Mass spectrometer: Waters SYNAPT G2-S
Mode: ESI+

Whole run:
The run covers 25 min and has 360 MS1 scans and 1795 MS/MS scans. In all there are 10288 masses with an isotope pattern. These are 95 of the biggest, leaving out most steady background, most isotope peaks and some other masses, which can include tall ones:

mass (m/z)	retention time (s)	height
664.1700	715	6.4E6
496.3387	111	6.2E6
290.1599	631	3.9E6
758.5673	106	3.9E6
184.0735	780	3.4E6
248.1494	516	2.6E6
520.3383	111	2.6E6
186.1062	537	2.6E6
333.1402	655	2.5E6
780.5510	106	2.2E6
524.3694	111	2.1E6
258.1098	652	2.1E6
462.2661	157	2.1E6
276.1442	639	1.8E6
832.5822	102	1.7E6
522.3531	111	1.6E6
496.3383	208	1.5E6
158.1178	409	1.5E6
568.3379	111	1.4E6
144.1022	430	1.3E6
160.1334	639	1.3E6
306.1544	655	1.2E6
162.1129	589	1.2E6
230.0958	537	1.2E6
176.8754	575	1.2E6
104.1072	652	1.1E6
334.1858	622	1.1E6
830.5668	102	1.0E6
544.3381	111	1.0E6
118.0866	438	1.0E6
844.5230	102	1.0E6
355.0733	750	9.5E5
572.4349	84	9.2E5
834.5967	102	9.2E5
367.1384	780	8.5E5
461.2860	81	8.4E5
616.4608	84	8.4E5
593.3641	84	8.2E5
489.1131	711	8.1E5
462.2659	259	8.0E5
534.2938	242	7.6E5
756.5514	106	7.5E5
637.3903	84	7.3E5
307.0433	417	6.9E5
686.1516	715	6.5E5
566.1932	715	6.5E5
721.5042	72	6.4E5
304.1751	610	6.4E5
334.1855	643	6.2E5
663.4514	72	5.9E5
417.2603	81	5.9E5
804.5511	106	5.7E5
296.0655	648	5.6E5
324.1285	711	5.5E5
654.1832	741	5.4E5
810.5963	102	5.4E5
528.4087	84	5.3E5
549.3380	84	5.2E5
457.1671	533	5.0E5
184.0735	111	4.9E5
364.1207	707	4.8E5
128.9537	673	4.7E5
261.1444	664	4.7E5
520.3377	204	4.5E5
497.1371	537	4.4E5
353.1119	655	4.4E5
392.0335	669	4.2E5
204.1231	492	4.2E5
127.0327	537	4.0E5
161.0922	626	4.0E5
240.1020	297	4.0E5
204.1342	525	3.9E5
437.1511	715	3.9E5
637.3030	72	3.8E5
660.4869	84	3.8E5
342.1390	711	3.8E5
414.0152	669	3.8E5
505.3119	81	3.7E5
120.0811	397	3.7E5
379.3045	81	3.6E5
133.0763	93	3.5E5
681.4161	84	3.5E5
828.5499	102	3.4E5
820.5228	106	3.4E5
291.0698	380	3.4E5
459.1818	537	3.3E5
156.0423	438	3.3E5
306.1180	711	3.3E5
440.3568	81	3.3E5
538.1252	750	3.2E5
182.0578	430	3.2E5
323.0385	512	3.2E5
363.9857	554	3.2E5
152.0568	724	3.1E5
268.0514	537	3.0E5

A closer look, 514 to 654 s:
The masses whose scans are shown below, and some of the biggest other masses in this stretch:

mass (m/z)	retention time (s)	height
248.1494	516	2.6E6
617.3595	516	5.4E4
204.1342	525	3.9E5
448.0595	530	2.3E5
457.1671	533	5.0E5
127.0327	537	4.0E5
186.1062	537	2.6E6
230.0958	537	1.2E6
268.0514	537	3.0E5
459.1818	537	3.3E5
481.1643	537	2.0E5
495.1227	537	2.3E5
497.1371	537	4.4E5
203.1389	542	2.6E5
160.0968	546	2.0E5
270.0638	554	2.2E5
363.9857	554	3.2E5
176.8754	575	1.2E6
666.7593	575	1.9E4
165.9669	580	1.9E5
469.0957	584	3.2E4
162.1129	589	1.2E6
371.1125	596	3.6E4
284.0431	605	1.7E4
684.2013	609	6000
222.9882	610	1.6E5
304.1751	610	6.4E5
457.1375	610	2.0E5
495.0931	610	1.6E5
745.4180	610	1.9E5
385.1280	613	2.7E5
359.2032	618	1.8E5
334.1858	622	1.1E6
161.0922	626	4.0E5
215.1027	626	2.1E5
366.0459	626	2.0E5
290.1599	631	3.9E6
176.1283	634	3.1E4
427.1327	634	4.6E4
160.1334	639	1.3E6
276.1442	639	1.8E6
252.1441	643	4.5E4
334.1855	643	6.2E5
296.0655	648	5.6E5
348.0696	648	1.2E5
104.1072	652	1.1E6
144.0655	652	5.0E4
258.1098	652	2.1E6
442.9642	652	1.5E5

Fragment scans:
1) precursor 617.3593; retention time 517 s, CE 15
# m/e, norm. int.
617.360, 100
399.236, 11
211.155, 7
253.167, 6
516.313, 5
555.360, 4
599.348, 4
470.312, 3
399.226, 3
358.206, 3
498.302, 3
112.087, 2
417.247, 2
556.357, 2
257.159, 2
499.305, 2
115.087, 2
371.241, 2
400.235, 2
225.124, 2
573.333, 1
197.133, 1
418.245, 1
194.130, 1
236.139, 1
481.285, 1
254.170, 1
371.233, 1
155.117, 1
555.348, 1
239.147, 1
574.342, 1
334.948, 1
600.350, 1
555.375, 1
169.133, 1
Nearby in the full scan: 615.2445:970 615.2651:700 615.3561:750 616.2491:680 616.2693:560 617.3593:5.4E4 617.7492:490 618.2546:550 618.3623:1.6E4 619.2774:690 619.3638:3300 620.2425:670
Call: Fragments with one fitting formula: 115.087 C5H11N2O+, 112.087 C5H10N3+.

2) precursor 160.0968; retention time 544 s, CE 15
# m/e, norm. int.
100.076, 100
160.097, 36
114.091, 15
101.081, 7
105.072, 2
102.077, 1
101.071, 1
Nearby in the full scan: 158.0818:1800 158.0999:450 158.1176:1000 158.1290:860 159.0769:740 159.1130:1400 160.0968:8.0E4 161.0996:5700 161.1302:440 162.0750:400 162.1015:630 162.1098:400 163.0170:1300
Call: Likely formula C7H13NO3 ([M+H]+, ion C7H14NO3+).
Fragment ions:
- 160.097: C7H14NO3+ (precursor)
- 114.091: C6H12NO+
- 100.076: C5H10NO+

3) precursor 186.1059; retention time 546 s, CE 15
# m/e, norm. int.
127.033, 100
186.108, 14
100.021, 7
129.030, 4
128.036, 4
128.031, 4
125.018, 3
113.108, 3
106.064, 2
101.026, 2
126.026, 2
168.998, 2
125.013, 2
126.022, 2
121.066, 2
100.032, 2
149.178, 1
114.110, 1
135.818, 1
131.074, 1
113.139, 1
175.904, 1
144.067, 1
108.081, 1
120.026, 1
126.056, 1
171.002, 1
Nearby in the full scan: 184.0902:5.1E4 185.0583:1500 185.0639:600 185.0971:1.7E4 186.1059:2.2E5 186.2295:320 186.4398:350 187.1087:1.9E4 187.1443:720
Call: Ion formula probably C8H16N3S+. This spectrum alone may not be enough to confirm it.
Fragment ions:
- 186.108: C8H16N3S+ (precursor)
- 127.033: C5H7N2S+
- 100.021: C4H6NS+

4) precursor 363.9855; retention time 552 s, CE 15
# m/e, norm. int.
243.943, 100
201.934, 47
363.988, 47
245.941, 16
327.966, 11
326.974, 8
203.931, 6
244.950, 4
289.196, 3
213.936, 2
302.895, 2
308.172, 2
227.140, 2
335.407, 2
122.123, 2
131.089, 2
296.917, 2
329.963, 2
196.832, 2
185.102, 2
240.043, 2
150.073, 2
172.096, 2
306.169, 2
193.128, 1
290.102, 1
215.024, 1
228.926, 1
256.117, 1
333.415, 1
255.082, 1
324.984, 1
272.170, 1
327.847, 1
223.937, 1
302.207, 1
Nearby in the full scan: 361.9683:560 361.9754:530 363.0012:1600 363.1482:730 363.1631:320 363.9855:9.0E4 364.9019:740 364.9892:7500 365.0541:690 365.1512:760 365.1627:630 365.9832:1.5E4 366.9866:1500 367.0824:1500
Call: Likely inorganic or metal-containing ion.

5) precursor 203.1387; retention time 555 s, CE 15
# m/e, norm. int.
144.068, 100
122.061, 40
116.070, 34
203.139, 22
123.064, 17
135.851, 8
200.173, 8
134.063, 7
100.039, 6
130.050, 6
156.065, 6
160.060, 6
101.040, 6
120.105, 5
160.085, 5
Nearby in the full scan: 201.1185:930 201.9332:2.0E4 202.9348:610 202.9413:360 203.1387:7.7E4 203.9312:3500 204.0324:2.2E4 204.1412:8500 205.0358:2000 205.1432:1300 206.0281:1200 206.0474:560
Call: Ion formula probably C9H19N2O3+. This ion alone may not settle the call. Some main peaks are unassigned, so the spectrum may be mixed.

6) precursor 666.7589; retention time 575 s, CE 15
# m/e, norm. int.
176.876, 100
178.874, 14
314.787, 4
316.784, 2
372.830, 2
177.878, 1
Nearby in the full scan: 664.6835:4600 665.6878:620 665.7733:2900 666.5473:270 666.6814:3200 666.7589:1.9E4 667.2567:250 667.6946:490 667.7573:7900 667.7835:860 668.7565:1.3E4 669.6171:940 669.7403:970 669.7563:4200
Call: Likely inorganic or metal-containing ion.

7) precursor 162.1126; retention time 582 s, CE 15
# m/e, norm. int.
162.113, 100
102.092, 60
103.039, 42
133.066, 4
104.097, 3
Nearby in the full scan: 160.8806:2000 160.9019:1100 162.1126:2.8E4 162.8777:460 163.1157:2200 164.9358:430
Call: Ion formula probably C7H16NO3+.
Fragment ions:
- 162.113: C7H16NO3+ (precursor)
- 103.039: C4H7O3+
- 102.092: C5H12NO+

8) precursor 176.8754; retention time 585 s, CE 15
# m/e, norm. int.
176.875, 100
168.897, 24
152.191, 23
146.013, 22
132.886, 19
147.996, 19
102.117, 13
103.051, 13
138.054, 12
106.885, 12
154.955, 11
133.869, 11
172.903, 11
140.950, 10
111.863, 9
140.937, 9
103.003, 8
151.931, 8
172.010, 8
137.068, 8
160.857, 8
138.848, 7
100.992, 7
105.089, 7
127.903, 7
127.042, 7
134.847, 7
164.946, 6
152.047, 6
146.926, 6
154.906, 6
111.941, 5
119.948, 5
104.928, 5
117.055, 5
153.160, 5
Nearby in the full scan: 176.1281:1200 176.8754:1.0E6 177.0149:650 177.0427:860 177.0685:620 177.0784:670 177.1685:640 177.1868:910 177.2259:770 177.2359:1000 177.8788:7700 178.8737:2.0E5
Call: Mass differences fit HNCO to 133.869, CO2 to 132.886.

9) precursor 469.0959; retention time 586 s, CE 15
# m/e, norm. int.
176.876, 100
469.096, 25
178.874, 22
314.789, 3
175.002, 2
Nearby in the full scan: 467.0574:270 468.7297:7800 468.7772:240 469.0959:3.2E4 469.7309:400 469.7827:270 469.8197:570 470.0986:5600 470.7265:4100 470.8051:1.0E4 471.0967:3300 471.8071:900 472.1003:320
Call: Likely inorganic or metal-containing ion.

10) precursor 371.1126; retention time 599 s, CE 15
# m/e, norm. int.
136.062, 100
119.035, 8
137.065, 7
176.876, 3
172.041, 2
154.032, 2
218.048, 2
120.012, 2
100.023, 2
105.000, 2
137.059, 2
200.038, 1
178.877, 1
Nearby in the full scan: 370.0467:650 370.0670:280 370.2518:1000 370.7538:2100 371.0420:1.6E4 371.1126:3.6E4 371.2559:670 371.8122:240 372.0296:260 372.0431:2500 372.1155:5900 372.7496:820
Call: Likely formula C13H18N6O5S ([M+H]+, ion C13H19N6O5S+). Class: 5'-deoxyribonucleosides.
Fragment ions:
- 136.062: C5H6N5+
- 119.035: C5H3N4+
Chance of each structure for C13H18N6O5S [M+H]+:
- s-adenosyl-l-cysteine, Nc1ncnc2c1ncn2C1OC(CSCC(N)C(=O)O)C(O)C1O, p=55%
- other, p=45%

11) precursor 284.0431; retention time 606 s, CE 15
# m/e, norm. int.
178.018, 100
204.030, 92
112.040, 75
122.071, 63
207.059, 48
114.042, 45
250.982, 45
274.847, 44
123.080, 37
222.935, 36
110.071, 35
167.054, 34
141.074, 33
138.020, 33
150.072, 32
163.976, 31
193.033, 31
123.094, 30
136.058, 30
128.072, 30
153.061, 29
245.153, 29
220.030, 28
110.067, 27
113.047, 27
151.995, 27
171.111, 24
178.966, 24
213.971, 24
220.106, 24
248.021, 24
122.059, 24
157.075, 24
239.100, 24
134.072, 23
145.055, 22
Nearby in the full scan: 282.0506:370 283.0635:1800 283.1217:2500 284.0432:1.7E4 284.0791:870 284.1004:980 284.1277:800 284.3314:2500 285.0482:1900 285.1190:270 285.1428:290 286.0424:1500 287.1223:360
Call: Fragments with one fitting formula: 128.072 C6H10NO2+, 122.071 C6H8N3+, 112.040 C5H6NO2+, 110.071 C5H8N3+. Commonly read as 110.071 (histidine immonium), though other structures fit.

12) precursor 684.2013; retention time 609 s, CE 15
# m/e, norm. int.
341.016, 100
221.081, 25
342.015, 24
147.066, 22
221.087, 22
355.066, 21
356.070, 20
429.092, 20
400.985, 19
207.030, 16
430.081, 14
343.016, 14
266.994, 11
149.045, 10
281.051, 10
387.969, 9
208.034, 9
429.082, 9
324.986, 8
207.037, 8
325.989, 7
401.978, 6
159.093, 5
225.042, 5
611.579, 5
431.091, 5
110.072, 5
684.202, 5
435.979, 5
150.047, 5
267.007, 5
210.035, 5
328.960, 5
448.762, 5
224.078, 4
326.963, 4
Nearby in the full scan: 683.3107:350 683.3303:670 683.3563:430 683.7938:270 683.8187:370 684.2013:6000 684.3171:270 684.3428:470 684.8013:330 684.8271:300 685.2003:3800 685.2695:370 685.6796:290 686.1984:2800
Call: Likely siloxane background ion. The spectrum may be mixed.

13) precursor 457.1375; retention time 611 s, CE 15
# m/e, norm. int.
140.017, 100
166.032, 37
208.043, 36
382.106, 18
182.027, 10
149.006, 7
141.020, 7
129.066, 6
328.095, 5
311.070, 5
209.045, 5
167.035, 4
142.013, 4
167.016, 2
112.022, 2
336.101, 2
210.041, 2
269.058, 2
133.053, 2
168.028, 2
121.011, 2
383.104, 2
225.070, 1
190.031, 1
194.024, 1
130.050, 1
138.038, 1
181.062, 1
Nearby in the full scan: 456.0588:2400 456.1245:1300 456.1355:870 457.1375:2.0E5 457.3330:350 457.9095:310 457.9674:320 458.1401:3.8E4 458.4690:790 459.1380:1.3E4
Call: Likely formula C18H24N4O8S ([M+H]+, ion C18H25N4O8S+).
Fragment ions:
- 382.106: C16H20N3O6S+
- 328.095: C13H18N3O5S+
- 311.070: C13H15N2O5S+
- 208.043: C10H10NO2S+
- 182.027: C8H8NO2S+
- 166.032: C8H8NOS+
- 149.006: C8H5OS+
- 142.013: C5H4NO4+
- 140.017: C6H6NOS+
- 129.066: C5H9N2O2+
Chance of each structure for C18H24N4O8S [M+H]+:
- acetaminophen glutathione conjugate, CC(=O)Nc1ccc(O)c(SCC(NC(=O)CCC(N)C(=O)O)C(=O)NCC(=O)O)c1, p=52%
- other, p=48%

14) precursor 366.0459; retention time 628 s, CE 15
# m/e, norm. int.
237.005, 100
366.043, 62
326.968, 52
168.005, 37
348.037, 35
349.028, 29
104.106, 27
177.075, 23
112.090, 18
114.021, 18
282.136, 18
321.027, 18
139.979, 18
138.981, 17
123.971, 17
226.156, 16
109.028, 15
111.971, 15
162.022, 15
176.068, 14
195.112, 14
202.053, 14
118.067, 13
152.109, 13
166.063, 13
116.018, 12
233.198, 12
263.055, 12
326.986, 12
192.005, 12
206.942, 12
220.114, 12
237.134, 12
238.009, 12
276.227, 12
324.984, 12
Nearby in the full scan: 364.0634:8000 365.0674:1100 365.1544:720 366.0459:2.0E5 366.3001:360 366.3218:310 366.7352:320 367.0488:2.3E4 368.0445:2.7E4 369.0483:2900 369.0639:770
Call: Mass differences fit H2O to 348.037, CH3NO to 321.027, C5H7NO3 to 237.005.

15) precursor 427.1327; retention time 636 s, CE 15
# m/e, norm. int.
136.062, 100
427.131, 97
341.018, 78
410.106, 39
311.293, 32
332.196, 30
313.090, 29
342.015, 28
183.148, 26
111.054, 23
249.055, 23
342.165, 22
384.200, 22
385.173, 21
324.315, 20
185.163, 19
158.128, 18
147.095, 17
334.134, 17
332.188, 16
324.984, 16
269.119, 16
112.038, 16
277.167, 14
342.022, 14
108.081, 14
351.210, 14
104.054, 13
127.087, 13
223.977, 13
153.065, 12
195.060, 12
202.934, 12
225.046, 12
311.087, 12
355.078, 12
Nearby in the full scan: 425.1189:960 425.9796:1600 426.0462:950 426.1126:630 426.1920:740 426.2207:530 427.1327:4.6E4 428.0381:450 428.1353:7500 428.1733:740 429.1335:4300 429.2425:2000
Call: Fragments with one fitting formula: 127.087 C6H11N2O+, 108.081 C7H10N+.

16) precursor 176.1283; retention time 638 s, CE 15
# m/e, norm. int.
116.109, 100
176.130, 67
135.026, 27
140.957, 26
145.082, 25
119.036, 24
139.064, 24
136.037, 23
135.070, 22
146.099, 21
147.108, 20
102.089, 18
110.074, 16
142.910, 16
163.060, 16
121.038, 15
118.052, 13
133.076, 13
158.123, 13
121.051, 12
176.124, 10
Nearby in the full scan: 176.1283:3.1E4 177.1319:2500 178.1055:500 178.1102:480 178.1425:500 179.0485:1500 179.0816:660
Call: Mass differences fit C2H4O2 to 116.109.

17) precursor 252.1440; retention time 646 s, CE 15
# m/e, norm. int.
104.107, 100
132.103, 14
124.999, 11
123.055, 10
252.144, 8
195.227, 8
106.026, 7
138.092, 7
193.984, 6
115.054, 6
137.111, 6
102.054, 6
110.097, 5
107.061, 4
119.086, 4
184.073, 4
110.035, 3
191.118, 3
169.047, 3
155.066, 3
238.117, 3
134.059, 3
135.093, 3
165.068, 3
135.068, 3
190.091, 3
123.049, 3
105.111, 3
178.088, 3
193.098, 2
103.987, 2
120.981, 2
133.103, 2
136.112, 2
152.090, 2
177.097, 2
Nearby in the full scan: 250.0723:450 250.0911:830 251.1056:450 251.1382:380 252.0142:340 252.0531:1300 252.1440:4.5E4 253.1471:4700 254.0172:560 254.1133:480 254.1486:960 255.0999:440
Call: Fragments with one fitting formula: 132.103 C6H14NO2+, 104.107 C5H14NO+. Commonly read as 104.107 (choline), though other structures fit. Tentative formulas, best first: C10H22NO6+ 0.36.

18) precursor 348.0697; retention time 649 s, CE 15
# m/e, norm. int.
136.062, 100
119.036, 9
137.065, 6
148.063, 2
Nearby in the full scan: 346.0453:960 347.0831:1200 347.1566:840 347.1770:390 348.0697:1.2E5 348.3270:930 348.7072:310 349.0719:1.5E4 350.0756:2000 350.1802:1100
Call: Likely adenosine 5'-monophosphate, Nc1ncnc2c1ncn2C1OC(COP(=O)(O)O)C(O)C1O or a close isomer (C10H14N5O7P, [M+H]+).
Fragment ions:
- 136.062: C5H6N5+
- 119.036: C5H3N4+
Chance of each structure for C10H14N5O7P [M+H]+:
- adenosine 5'-monophosphate, Nc1ncnc2c1ncn2C1OC(COP(=O)(O)O)C(O)C1O, p=30%
- 3'-AMP, Nc1ncnc2c1ncn2C1OC(CO)C(OP(=O)(O)O)C1O, p=5%
- 2'-Adenylic acid, Nc1ncnc2c1ncn2C1OC(CO)C(O)C1OP(=O)(O)O, p=4%
- other, p=61%

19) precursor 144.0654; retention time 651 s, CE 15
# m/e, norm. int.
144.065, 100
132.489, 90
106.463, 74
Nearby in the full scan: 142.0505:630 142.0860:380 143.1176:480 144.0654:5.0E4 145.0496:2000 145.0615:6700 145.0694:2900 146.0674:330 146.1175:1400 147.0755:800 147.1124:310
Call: Ion formula probably C6H10NO3+. This ion alone may not settle the call.

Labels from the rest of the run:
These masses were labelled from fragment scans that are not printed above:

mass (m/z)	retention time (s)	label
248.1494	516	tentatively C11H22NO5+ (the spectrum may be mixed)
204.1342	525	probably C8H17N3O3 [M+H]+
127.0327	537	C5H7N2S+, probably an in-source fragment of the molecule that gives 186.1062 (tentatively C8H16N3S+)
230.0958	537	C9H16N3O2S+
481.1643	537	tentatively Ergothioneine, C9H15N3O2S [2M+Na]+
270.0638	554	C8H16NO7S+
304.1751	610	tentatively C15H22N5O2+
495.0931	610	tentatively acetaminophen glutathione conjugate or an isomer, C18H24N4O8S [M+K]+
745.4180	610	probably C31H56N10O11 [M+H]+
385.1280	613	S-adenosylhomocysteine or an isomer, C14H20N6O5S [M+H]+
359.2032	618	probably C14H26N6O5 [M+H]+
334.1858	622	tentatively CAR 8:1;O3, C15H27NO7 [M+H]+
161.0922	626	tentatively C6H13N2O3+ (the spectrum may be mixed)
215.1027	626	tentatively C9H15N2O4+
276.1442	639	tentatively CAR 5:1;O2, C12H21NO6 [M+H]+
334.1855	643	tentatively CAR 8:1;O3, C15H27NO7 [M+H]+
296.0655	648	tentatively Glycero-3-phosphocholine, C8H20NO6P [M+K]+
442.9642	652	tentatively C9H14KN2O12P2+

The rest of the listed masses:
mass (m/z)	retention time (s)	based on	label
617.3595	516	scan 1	unknown
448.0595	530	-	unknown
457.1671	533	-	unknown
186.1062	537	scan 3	tentatively C8H16N3S+
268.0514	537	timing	probably [M+K]+ of the molecule that gives 481.1643 (tentatively Ergothioneine)
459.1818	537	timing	probably [2M+H]+ of the molecule that gives 481.1643 (tentatively Ergothioneine)
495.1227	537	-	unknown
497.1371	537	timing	probably [2M+K]+ of the molecule that gives 481.1643 (tentatively Ergothioneine)
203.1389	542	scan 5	tentatively C9H19N2O3+ (the spectrum may be mixed)
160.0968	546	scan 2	probably C7H13NO3 [M+H]+
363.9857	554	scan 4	probably an inorganic or metal-containing ion
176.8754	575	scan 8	unknown
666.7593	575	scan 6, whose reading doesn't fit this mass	unknown
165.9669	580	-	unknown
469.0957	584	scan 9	probably an inorganic or metal-containing ion
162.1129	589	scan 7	tentatively C7H16NO3+
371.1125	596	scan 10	probably C13H18N6O5S [M+H]+
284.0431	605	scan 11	unknown
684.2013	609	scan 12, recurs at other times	probably a siloxane background ion (perhaps background, or a peak's tail)
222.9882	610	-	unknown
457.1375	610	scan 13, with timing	probably [M+H]+ of the molecule that gives 495.0931 (tentatively acetaminophen glutathione conjugate or an isomer)
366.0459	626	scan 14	unknown
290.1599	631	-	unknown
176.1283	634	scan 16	unknown
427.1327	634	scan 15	unknown
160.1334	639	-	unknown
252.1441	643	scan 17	unknown
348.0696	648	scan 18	likely adenosine 5'-monophosphate or an isomer, C10H14N5O7P [M+H]+
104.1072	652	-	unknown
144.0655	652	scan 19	tentatively C6H10NO3+
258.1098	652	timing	probably [M+H]+ of the molecule that gives 296.0655 (tentatively Glycero-3-phosphocholine)

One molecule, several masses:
- At 537 s, 4 masses probably come from one molecule, tentatively Ergothioneine (C9H15N3O2S): 481.1643 [2M+Na]+, 268.0514 [M+K]+, 459.1818 [2M+H]+ and 497.1371 [2M+K]+.
- At 610 s, 2 masses probably come from one molecule, tentatively acetaminophen glutathione conjugate or an isomer (C18H24N4O8S): 495.0931 [M+K]+ and 457.1375 [M+H]+.
- At 648 s, 2 masses probably come from one molecule, tentatively Glycero-3-phosphocholine (C8H20NO6P): 296.0655 [M+K]+ and 258.1098 [M+H]+.